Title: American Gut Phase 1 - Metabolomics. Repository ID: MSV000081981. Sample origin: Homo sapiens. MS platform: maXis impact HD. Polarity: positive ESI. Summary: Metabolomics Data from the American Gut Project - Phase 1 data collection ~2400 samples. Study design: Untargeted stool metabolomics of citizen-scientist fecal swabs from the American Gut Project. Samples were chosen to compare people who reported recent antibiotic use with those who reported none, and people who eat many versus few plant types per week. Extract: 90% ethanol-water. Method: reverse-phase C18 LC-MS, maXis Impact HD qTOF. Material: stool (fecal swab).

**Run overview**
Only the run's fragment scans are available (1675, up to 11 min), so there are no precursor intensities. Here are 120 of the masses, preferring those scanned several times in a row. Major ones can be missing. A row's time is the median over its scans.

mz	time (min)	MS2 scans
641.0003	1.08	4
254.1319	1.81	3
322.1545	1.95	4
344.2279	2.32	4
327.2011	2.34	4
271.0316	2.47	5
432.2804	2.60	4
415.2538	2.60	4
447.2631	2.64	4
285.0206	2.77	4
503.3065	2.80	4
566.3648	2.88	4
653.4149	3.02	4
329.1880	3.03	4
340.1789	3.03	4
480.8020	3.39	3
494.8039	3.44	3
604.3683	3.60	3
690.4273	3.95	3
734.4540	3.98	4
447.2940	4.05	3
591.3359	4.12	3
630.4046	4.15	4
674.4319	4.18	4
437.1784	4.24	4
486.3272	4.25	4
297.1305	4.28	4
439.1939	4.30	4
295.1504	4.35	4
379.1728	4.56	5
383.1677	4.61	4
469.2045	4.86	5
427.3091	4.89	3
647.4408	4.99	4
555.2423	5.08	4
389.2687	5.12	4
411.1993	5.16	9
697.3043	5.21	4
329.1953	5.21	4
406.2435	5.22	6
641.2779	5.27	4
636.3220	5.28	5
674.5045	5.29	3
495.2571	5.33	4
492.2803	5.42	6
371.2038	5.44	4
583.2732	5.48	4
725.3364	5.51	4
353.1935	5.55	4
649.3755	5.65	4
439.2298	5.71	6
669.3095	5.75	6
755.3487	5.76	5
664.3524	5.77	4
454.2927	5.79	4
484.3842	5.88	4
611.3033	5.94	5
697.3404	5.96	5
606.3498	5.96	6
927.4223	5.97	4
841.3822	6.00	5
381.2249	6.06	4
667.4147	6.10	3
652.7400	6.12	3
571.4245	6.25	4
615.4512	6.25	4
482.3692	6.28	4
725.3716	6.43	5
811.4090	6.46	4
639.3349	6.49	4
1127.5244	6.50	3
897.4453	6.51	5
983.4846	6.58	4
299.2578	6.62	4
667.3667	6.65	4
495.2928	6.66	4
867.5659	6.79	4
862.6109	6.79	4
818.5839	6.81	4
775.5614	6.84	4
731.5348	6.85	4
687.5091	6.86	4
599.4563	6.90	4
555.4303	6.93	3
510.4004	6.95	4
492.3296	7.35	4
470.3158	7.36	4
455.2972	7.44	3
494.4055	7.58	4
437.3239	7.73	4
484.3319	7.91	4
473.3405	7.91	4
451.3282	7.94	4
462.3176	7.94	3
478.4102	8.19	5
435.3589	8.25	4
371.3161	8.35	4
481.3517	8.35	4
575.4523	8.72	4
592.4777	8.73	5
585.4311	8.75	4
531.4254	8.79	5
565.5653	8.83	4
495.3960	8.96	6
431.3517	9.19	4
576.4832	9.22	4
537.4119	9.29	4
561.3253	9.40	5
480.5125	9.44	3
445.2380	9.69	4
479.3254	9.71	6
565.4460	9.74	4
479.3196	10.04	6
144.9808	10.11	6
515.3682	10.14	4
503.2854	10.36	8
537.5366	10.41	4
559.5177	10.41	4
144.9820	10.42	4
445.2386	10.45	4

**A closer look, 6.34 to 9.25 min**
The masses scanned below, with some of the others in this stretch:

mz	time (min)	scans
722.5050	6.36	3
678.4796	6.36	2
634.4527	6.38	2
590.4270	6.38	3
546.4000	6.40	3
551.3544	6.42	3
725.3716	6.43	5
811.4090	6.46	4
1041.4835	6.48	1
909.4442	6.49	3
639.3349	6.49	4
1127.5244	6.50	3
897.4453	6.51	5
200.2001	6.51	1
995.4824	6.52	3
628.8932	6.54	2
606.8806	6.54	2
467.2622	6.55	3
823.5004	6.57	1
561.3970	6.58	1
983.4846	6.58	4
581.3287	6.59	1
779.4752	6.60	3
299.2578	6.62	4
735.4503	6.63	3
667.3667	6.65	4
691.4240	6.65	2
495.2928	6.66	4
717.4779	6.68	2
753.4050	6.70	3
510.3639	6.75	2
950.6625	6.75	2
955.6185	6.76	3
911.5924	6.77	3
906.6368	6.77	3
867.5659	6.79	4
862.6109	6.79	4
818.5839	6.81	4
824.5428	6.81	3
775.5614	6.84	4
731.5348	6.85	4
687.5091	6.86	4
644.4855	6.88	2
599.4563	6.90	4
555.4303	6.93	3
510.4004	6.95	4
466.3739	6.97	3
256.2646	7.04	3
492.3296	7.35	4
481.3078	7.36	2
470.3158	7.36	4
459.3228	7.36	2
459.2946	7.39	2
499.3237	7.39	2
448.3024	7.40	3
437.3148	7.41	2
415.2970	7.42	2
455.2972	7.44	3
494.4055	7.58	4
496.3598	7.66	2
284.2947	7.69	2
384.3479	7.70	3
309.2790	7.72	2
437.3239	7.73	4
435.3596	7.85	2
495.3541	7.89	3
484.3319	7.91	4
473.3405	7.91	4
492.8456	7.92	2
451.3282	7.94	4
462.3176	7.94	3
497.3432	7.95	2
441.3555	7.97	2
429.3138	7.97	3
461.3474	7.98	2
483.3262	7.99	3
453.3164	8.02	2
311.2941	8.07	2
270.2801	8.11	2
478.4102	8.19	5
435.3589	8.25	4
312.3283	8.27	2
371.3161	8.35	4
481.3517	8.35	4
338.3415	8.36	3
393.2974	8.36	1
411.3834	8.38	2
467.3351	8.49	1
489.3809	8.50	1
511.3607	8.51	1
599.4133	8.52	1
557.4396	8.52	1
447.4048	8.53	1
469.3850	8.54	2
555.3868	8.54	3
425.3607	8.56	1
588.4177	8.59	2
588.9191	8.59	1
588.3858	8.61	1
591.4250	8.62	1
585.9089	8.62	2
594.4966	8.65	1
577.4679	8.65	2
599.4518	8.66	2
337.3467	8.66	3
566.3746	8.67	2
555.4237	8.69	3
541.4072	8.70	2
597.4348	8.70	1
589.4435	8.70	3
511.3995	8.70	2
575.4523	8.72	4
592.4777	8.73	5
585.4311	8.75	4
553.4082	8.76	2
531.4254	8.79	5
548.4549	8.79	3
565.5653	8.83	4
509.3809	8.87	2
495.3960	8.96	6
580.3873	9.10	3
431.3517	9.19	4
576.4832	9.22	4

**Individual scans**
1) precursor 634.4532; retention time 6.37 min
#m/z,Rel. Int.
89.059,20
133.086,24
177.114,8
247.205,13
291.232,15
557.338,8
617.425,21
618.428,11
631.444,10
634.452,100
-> The ion is C33H64NO10+. Likely class: Phenol ethers.
Peak formulas, by exact mass: m/z 634.452 C33H64NO10+ (precursor); m/z 617.425 C33H61O10+ loss of NH3; m/z 291.232 C19H31O2+; m/z 247.205 C17H27O+; m/z 89.059 C4H9O2+

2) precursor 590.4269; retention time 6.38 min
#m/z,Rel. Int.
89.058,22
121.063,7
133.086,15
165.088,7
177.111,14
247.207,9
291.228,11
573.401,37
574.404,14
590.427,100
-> The ion is C31H60NO9+. A better scan would help confirm this.

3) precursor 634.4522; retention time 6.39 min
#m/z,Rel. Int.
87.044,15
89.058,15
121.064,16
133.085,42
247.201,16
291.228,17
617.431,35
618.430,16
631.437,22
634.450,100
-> Tentatively Nonoxynol-9, CCCCCCCCCc1ccc(OCCOCCOCCOCCOCCOCCOCCOCCOCCO)cc1 (C33H60O10, [M+NH4]+).

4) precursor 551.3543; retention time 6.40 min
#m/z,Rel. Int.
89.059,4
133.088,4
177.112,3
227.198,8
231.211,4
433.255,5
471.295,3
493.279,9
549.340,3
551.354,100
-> Best ion formula, uncertain: C29H52NaO8+. Another ion of the same compound would help confirm this.

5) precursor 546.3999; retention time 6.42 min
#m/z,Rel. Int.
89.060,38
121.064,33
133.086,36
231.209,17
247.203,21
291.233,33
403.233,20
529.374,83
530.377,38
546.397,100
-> Likely formula C29H52O8 ([M+NH4]+, ion C29H56NO8+).
Candidates for C29H52O8 [M+NH4]+, with the chance of each: CCCCCCC(C)(C)c1ccc(OCCOCCOCCOCCOCCOCCOCCO)cc1 0.21; CCCCCCCCCc1ccc(OCCOCCOCCOCCOCCOCCOCCO)cc1 0.12; not listed 0.67
Peak formulas, by exact mass: m/z 546.397 C29H56NO8+ (precursor); m/z 529.374 C29H53O8+ loss of NH3; m/z 403.233 C20H35O8+; m/z 231.209 C17H27+; m/z 121.064 C8H9O+

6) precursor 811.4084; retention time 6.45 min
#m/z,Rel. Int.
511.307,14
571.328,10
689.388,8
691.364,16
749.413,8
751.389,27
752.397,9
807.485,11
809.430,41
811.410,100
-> Best ion formula, uncertain: C41H63O16+. A better scan would help confirm this.
Candidates for C41H62O16 [M+H]+, with the chance of each: CCOCC1C2(C)CCC3C(C)(C(OC(C)=O)C(OC(C)=O)C4(C)C3(O)CC(C)C3OC34C(=O)OC)C2C(OC(C)=O)C(OC(C)=O)C1(COC)C(C)OC(C)=O 0.05; CCOCC1(C(C)OC(C)=O)C(OC(C)=O)C(OC(C)=O)C2C(C)(CCC3C2(C)C(OC(C)=O)C(OC(C)=O)C2(C)C3(O)CC(C)C3OC32C(=O)OC)C1COC 0.05; not listed 0.90
Peak formulas, by exact mass: m/z 811.410 C41H63O16+ (precursor); m/z 752.397 C39H60O14+•; m/z 751.389 C39H59O14+ loss of C2H4O2; m/z 749.413 C40H61O13+ loss of CH2O3; m/z 691.364 C37H55O12+; m/z 689.388 C38H57O11+; m/z 511.307 C31H43O6+

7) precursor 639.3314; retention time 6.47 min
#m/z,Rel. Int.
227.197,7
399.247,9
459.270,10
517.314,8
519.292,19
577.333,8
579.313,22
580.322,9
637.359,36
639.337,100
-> Best ion formula, uncertain: C31H52NaO12+. A better scan would help confirm this.
Peak formulas, by exact mass: m/z 639.337 C31H52NaO12+ (precursor); m/z 579.313 C29H48NaO10+ loss of C2H4O2; m/z 577.333 C30H50NaO9+ loss of CH2O3; m/z 459.270 C25H40NaO6+; m/z 399.247 C23H36NaO4+

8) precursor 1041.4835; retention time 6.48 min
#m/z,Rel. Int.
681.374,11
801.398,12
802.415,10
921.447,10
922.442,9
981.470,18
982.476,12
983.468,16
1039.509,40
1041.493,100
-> Best ion formula, uncertain: C52H73N4O18+. Another ion of the same compound would help confirm this.
Peak formulas, by exact mass: m/z 1041.493 C52H73N4O18+ (precursor); m/z 983.468 C51H71N2O17+ loss of CH2N2O; m/z 981.470 C50H69N4O16+ loss of C2H4O2; m/z 922.442 C46H68NO18+

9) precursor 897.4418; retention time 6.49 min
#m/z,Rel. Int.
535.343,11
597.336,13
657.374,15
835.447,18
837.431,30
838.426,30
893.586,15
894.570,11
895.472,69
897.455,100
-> Best ion formula, uncertain: C43H70NaO18+. A better scan would help confirm this.

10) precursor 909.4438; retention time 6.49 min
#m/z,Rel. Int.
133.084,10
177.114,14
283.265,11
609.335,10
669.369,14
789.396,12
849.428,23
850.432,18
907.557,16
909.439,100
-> Best ion formula, uncertain: C44H70NaO18+.

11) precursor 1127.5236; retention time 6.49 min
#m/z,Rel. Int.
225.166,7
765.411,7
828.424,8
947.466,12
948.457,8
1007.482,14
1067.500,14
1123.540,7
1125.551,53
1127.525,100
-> Best ion formula, uncertain: C53H84NaO24+. A better scan would help confirm this.
Peak formulas, by exact mass: m/z 1127.525 C53H84NaO24+ (precursor); m/z 1067.500 C51H80NaO22+ loss of C2H4O2; m/z 828.424 C43H65NaO14+•; m/z 765.411 C33H65O19+

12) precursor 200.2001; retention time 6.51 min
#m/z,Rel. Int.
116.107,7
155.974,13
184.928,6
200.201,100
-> Best ion formula, uncertain: C12H26NO+. A better scan would help confirm this.

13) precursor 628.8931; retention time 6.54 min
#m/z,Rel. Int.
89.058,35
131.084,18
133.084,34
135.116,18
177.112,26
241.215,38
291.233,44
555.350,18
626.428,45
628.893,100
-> Low-mass fragments fit 135.116 C10H15+. No formula scored well. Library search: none.

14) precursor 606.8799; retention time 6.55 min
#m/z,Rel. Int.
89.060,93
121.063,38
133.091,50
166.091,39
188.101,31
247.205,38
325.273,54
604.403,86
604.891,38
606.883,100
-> Low-mass fragments fit 89.060 C4H9O2+. No formula scored well. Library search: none.

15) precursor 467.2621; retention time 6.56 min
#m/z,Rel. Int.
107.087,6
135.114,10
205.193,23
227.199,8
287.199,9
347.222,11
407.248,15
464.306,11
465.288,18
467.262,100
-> Best ion formula, uncertain: C23H40NaO8+. A better scan would help confirm this.

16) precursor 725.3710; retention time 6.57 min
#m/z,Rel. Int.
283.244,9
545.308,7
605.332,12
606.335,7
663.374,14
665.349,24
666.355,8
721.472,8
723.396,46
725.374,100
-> Best ion formula, uncertain: C35H58NaO14+. A better scan would help confirm this.
Peak formulas, by exact mass: m/z 725.374 C35H58NaO14+ (precursor); m/z 665.349 C33H54NaO12+ loss of C2H4O2; m/z 663.374 C34H56NaO11+ loss of CH2O3; m/z 606.335 C31H51NaO10+•; m/z 605.332 C33H49O10+; m/z 545.308 C29H46NaO8+

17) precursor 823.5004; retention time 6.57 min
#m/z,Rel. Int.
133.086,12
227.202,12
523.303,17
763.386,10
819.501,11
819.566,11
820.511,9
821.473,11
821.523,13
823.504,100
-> The ion is C39H76NaO16+. Another ion of the same compound would help confirm this.

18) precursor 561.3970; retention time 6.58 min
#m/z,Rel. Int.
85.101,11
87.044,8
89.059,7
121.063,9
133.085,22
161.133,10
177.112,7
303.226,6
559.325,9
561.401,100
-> Low-mass fragments fit 89.059 C4H9O2+, 87.044 C4H7O2+, 85.101 C6H13+. No formula scored well. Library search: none.

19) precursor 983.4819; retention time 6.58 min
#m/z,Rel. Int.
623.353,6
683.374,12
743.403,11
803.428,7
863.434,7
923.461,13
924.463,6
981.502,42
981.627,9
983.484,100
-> Best ion formula, uncertain: C47H76NaO20+. A better scan would help confirm this.
Peak formulas, by exact mass: m/z 983.484 C47H76NaO20+ (precursor); m/z 863.434 C43H68NaO16+; m/z 683.374 C37H56NaO10+; m/z 623.353 C35H52NaO8+

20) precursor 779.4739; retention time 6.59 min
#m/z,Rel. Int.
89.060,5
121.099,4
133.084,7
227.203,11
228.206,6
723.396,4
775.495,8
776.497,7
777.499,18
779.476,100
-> Low-mass fragments fit 89.060 C4H9O2+. No formula scored well. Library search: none.

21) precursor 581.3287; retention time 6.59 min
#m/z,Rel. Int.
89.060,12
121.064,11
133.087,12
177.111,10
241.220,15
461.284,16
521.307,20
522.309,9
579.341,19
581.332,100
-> Best ion formula, uncertain: C29H50NaO10+. A better scan would help confirm this.

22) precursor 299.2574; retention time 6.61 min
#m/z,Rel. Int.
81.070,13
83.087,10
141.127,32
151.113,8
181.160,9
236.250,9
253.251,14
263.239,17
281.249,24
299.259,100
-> The ion is C18H35O3+. A better scan would help confirm this.

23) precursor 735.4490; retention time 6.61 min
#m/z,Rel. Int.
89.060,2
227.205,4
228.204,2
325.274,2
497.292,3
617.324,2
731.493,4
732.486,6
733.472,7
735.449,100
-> Best ion formula, uncertain: C35H68NaO14+. Another ion of the same compound would help confirm this.

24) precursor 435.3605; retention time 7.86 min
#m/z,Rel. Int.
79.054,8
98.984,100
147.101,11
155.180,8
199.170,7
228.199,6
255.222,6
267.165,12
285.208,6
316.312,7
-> Tris(2-ethylhexyl)phosphate, CCCCC(CC)COP(=O)(OCC(CC)CCCC)OCC(CC)CCCC or a close isomer (C24H51O4P, [M+H]+). Likely class: Organic phosphoric acids and derivatives.
Candidates for C24H51O4P [M+H]+, with the chance of each: Tris(2-ethylhexyl)phosphate, CCCCC(CC)COP(=O)(OCC(CC)CCCC)OCC(CC)CCCC 0.44; not listed 0.56
Peak formulas, by exact mass: m/z 155.180 C11H23+; m/z 98.984 H4O4P+; m/z 79.054 C6H7+

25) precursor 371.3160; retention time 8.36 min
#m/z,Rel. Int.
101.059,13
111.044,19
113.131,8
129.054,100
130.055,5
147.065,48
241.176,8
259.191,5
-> Tentative: Di(2-ethylhexyl) adipate (C22H42O4, [M+H]+), C(OC(=O)CCCCC(=O)OCC(CC)CCCC)C(CC)CCCC, or a close isomer. Class: Lipids and lipid-like molecules / Fatty Acyls.
Peak formulas, by exact mass: m/z 259.191 C14H27O4+; m/z 147.065 C6H11O4+; m/z 129.054 C6H9O3+; m/z 111.044 C6H7O2+; m/z 101.059 C5H9O2+

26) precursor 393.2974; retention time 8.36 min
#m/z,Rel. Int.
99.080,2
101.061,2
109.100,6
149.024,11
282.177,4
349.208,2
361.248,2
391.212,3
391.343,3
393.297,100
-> Appears at about the same time as scan 25, and together they fit one molecule, C22H42O4, as [M+H]+ there and [M+Na]+ here. That would make the ion C22H42NaO4+.

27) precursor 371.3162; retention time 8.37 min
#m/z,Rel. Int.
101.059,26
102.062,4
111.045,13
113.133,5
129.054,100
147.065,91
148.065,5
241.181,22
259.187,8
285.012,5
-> Level 3: C22H42O4 | [M+H]+ | Di(2-ethylhexyl) adipate or isomer | CCC(CCCC)COC(=O)CCCCC(=O)OCC(CC)CCCC.
Peak formulas, by exact mass: m/z 241.181 C14H25O3+; m/z 147.065 C6H11O4+; m/z 129.054 C6H9O3+; m/z 111.045 C6H7O2+; m/z 101.059 C5H9O2+

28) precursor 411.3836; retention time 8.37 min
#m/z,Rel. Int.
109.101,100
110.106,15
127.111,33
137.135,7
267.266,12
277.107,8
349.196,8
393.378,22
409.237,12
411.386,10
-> The ion is C26H51O3+. A better scan would help confirm this.
Peak formulas, by exact mass: m/z 411.386 C26H51O3+ (precursor); m/z 127.111 C8H15O+; m/z 109.101 C8H13+

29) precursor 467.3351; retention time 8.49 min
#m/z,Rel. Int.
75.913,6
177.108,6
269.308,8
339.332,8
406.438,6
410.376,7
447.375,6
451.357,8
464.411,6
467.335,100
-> Best ion formula, uncertain: C25H48NaO6+. Another ion of the same compound would help confirm this.

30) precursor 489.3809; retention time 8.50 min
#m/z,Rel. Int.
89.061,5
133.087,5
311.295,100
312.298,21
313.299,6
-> Best ion formula, uncertain: C27H53O7+. A better scan would help confirm this.
Peak formulas, by exact mass: m/z 311.295 C20H39O2+

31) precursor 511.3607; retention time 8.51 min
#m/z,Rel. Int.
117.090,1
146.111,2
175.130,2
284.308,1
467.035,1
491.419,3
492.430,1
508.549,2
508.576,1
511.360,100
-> Best ion formula, uncertain: C27H52NaO7+. Another ion of the same compound would help confirm this.

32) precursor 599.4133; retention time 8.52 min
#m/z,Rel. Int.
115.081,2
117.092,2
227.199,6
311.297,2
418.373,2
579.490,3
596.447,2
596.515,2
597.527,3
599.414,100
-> Best ion formula, uncertain: C33H59O9+. A better scan would help confirm this.

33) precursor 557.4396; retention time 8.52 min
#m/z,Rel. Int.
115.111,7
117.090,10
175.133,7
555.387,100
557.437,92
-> Best ion formula, uncertain: C30H62NaO7+. Another ion of the same compound would help confirm this.

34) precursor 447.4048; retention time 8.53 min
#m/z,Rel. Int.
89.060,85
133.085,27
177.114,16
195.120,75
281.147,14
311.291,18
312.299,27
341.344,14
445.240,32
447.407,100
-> Low-mass fragments fit 89.060 C4H9O2+. No formula scored well. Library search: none.

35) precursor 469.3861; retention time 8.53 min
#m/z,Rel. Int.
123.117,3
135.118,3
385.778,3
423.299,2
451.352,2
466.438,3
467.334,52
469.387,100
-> Best ion formula, uncertain: C26H54NaO5+. Another ion of the same compound would help confirm this.

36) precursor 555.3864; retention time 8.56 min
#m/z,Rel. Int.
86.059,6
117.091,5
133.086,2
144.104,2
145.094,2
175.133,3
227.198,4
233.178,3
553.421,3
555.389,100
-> Low-mass fragments fit 117.091 C6H13O2+. No formula scored well. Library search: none.

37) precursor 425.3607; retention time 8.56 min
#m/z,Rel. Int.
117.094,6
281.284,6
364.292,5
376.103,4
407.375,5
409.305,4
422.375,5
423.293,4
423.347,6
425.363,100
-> Best ion formula, uncertain: C26H49O4+. A better scan would help confirm this.

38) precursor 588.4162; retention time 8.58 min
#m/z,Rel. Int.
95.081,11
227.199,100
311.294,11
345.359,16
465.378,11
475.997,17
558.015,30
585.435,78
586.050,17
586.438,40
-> No formula scored well. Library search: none.

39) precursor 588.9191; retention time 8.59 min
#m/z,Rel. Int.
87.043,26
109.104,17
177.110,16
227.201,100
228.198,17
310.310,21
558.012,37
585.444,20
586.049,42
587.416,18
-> Low-mass fragments fit 87.043 C4H7O2+. No formula scored well. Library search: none.

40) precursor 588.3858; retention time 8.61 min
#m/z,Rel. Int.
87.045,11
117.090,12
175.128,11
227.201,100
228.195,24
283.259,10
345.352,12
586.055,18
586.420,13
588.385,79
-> Low-mass fragments fit 87.045 C4H7O2+. No formula scored well. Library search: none.

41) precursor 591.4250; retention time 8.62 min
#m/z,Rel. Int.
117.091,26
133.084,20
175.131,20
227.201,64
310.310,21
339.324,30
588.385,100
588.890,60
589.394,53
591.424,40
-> Best ion formula, uncertain: C35H59O7+. Much of the strong signal is not assigned to this ion.

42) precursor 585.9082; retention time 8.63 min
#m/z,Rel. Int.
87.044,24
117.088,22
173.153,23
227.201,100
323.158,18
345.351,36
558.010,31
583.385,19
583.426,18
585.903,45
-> Low-mass fragments fit 87.044 C4H7O2+. No formula scored well. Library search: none.

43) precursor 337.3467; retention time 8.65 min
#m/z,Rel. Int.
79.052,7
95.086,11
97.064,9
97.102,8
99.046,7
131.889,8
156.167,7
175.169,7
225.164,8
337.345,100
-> Best ion formula, uncertain: C23H45O+. A better scan would help confirm this.

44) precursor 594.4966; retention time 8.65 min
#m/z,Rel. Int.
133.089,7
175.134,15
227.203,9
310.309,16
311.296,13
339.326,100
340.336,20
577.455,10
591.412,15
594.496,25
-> Best ion formula, uncertain: C32H68NO8+. Another ion of the same compound would help confirm this. Much of the strong signal is not assigned to this ion.

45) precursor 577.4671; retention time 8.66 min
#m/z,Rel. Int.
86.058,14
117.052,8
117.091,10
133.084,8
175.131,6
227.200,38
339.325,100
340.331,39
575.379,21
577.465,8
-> Best ion formula, uncertain: C32H65O8+. A better scan would help confirm this.
Peak formulas, by exact mass: m/z 577.465 C32H65O8+ (precursor); m/z 339.325 C22H43O2+; m/z 227.200 C14H27O2+; m/z 175.131 C9H19O3+; m/z 117.091 C6H13O2+

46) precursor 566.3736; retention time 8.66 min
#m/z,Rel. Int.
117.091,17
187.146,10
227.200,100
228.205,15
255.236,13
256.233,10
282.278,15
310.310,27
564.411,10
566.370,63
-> Low-mass fragments fit 117.091 C6H13O2+. No formula scored well. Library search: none.

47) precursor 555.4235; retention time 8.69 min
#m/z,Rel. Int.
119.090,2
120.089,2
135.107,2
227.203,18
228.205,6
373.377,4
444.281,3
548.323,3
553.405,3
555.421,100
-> Best ion formula, uncertain: C30H60NaO7+.

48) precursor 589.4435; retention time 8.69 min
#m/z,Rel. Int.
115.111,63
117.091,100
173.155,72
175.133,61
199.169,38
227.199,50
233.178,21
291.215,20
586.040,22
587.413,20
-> Best ion formula, uncertain: C36H61O6+. A better scan would help confirm this.
Peak formulas, by exact mass: m/z 291.215 C15H31O5+; m/z 227.199 C14H27O2+; m/z 199.169 C12H23O2+; m/z 175.133 C9H19O3+; m/z 117.091 C6H13O2+; m/z 115.111 C7H15O+

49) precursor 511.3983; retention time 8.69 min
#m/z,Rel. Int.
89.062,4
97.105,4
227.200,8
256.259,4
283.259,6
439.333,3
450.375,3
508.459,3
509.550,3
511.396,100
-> Best ion formula, uncertain: C28H56NaO6+. A better scan would help confirm this.

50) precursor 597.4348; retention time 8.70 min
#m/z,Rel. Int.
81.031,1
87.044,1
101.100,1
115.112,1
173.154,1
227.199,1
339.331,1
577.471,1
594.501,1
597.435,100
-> Best ion formula, uncertain: C32H62NaO8+. Another ion of the same compound would help confirm this.
Peak formulas, by exact mass: m/z 597.435 C32H62NaO8+ (precursor); m/z 227.199 C14H27O2+; m/z 173.154 C10H21O2+; m/z 115.112 C7H15O+; m/z 87.044 C4H7O2+; m/z 81.031 C3H6NaO+

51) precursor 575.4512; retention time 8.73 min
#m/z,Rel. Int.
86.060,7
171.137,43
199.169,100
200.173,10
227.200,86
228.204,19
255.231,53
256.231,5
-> [M+H]+ of C32H62O8; a weak lead is CCCCCCCCCCCC(=O)OCCOCCOCCOCCOCCOC(=O)CCCCCCCCC or something close to it. Likely class: Glycerolipids.
Peak formulas, by exact mass: m/z 255.231 C16H31O2+; m/z 227.200 C14H27O2+; m/z 199.169 C12H23O2+; m/z 171.137 C10H19O2+

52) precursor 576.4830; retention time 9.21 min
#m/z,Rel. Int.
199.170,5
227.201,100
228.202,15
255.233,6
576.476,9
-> The ion is C32H66NO7+. Another ion of the same compound would help confirm this.
Peak formulas, by exact mass: m/z 576.476 C32H66NO7+ (precursor); m/z 255.233 C16H31O2+; m/z 227.201 C14H27O2+

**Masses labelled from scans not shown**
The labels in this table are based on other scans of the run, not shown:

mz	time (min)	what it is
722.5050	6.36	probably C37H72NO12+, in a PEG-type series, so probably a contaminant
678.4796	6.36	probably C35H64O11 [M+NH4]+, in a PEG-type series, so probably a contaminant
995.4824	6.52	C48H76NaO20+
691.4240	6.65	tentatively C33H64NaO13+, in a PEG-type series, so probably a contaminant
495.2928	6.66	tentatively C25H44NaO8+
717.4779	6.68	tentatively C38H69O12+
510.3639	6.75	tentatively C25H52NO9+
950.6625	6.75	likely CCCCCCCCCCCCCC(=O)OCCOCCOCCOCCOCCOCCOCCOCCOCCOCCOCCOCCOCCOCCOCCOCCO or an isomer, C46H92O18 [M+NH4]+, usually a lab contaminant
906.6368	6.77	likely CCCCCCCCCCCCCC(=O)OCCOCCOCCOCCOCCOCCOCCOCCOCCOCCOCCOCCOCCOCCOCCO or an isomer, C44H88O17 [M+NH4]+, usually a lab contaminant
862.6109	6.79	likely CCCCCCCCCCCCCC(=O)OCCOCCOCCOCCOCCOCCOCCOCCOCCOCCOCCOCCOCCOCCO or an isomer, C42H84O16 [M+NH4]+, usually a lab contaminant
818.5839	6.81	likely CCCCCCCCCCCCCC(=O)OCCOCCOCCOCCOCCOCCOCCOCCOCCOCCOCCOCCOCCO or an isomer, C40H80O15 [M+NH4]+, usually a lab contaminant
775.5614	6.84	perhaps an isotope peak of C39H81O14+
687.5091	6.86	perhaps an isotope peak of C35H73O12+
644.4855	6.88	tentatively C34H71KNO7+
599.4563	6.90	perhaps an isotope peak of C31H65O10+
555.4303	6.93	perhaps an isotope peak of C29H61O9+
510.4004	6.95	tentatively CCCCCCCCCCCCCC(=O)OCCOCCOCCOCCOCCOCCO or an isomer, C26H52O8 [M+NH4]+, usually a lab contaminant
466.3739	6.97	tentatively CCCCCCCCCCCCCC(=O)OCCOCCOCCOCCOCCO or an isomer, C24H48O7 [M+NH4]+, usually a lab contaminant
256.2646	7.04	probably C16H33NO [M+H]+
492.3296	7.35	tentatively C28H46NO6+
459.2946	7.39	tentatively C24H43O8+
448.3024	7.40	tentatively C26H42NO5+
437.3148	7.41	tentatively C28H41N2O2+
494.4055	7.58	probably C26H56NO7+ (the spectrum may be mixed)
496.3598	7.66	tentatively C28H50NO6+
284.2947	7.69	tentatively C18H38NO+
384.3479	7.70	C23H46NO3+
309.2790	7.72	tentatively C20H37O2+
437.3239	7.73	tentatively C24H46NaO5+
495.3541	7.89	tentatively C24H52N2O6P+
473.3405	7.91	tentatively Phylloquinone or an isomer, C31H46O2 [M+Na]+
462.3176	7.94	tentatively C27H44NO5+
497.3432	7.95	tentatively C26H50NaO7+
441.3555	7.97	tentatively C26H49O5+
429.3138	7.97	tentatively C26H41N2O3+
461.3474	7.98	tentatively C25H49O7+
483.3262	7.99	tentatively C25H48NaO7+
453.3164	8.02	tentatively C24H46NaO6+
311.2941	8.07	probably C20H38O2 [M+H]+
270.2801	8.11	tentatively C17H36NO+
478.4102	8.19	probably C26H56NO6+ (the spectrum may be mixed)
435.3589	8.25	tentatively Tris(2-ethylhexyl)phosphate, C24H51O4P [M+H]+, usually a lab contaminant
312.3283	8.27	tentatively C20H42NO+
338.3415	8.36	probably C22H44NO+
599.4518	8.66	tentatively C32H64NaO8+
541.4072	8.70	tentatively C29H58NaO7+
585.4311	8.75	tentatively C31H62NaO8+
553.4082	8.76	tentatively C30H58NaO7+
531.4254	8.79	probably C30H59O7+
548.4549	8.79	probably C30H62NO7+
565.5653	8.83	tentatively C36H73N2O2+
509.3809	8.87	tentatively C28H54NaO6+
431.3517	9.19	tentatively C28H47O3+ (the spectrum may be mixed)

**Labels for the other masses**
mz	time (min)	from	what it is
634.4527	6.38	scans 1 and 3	tentatively Nonoxynol-9, C33H60O10 [M+NH4]+, usually a lab contaminant
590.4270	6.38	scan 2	probably C31H60NO9+, in a PEG-type series, so probably a contaminant
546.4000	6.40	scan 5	probably C29H52O8 [M+NH4]+, in a PEG-type series, so probably a contaminant
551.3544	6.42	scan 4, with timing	probably [M+Na]+ of the molecule that gives 546.4000 (C29H52O8), in a PEG-type series, so probably a contaminant
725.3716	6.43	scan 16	tentatively C35H58NaO14+
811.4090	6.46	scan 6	tentatively C41H63O16+
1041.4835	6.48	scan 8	tentatively C52H73N4O18+
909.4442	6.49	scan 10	tentatively C44H70NaO18+
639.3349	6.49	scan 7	tentatively C31H52NaO12+
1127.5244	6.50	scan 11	tentatively C53H84NaO24+
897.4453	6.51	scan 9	tentatively C43H70NaO18+
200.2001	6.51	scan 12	tentatively C12H26NO+
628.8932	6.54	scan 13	unassigned
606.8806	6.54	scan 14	unassigned
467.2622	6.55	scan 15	tentatively C23H40NaO8+
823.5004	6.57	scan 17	probably C39H76NaO16+, in a PEG-type series, so probably a contaminant
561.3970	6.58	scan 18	unassigned
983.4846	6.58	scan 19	tentatively C47H76NaO20+
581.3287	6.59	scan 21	tentatively C29H50NaO10+
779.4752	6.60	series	probably a PEG-type polymer or detergent, one of a series 44.026 Da apart in neutral mass
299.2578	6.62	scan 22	probably C18H35O3+
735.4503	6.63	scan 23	tentatively C35H68NaO14+, in a PEG-type series, so probably a contaminant
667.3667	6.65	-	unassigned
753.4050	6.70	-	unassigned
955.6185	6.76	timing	probably [M+Na]+ of the molecule that gives 950.6625 (C46H92O18), usually a lab contaminant
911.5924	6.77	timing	probably [M+Na]+ of the molecule that gives 906.6368 (C44H88O17), usually a lab contaminant
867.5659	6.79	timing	probably [M+Na]+ of the molecule that gives 862.6109 (C42H84O16), usually a lab contaminant
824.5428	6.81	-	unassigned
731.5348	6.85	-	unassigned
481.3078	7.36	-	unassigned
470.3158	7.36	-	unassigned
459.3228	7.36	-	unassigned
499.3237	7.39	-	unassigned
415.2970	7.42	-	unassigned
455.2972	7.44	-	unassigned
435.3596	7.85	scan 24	Tris(2-ethylhexyl)phosphate or an isomer, C24H51O4P [M+H]+, usually a lab contaminant
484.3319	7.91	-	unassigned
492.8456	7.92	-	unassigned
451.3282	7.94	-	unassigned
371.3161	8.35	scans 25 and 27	tentatively Di(2-ethylhexyl) adipate or an isomer, C22H42O4 [M+H]+, usually a lab contaminant
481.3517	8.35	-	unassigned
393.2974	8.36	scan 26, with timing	probably [M+Na]+ of the molecule that gives 371.3161 (tentatively Di(2-ethylhexyl) adipate or an isomer), usually a lab contaminant
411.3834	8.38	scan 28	probably C26H51O3+
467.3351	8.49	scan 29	tentatively C25H48NaO6+
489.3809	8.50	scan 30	tentatively C27H53O7+
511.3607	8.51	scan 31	tentatively C27H52NaO7+
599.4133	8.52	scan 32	tentatively C33H59O9+
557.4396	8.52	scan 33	tentatively C30H62NaO7+
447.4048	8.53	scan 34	unassigned
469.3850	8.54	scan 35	tentatively C26H54NaO5+
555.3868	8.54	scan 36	unassigned
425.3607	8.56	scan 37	tentatively C26H49O4+
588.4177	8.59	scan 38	unassigned
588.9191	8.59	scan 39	unassigned
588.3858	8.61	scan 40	unassigned
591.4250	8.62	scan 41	tentatively C35H59O7+ (the spectrum may be mixed)
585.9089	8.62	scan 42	unassigned
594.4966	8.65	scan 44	tentatively C32H68NO8+ (the spectrum may be mixed)
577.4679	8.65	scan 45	tentatively C32H65O8+
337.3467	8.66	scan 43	tentatively C23H45O+
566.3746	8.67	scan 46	unassigned
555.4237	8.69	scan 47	tentatively C30H60NaO7+
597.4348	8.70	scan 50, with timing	probably [M+Na]+ of the molecule that gives 575.4523 (C32H62O8), usually a lab contaminant
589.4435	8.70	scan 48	tentatively C36H61O6+
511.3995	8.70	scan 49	tentatively C28H56NaO6+
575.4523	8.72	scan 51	tentatively CCCCCCCCCCCC(=O)OCCOCCOCCOCCOCCOC(=O)CCCCCCCCC or an isomer, C32H62O8 [M+H]+, usually a lab contaminant
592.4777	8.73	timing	probably [M+NH4]+ of the molecule that gives 575.4523 (C32H62O8), usually a lab contaminant
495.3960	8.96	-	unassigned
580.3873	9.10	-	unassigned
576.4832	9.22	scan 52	probably C32H66NO7+

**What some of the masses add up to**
- At 6.40 min, 2 masses probably come from one molecule, C29H52O8, in a PEG-type series, so probably a contaminant: 546.4000 [M+NH4]+ and 551.3544 [M+Na]+.
- At 6.75 min, 2 masses probably come from one molecule, likely CCCCCCCCCCCCCC(=O)OCCOCCOCCOCCOCCOCCOCCOCCOCCOCCOCCOCCOCCOCCOCCOCCO or an isomer (C46H92O18), usually a lab contaminant: 950.6625 [M+NH4]+ and 955.6185 [M+Na]+.
- At 6.77 min, 2 masses probably come from one molecule, likely CCCCCCCCCCCCCC(=O)OCCOCCOCCOCCOCCOCCOCCOCCOCCOCCOCCOCCOCCOCCOCCO or an isomer (C44H88O17), usually a lab contaminant: 906.6368 [M+NH4]+ and 911.5924 [M+Na]+.
- At 6.79 min, 2 masses probably come from one molecule, likely CCCCCCCCCCCCCC(=O)OCCOCCOCCOCCOCCOCCOCCOCCOCCOCCOCCOCCOCCOCCO or an isomer (C42H84O16), usually a lab contaminant: 862.6109 [M+NH4]+ and 867.5659 [M+Na]+.
- At 8.35 min, 2 masses probably come from one molecule, tentatively Di(2-ethylhexyl) adipate or an isomer (C22H42O4), usually a lab contaminant: 371.3161 [M+H]+ and 393.2974 [M+Na]+.
- At 8.72 min, 3 masses probably come from one molecule, tentatively CCCCCCCCCCCC(=O)OCCOCCOCCOCCOCCOC(=O)CCCCCCCCC or an isomer (C32H62O8), usually a lab contaminant: 575.4523 [M+H]+, 597.4348 [M+Na]+ and 592.4777 [M+NH4]+.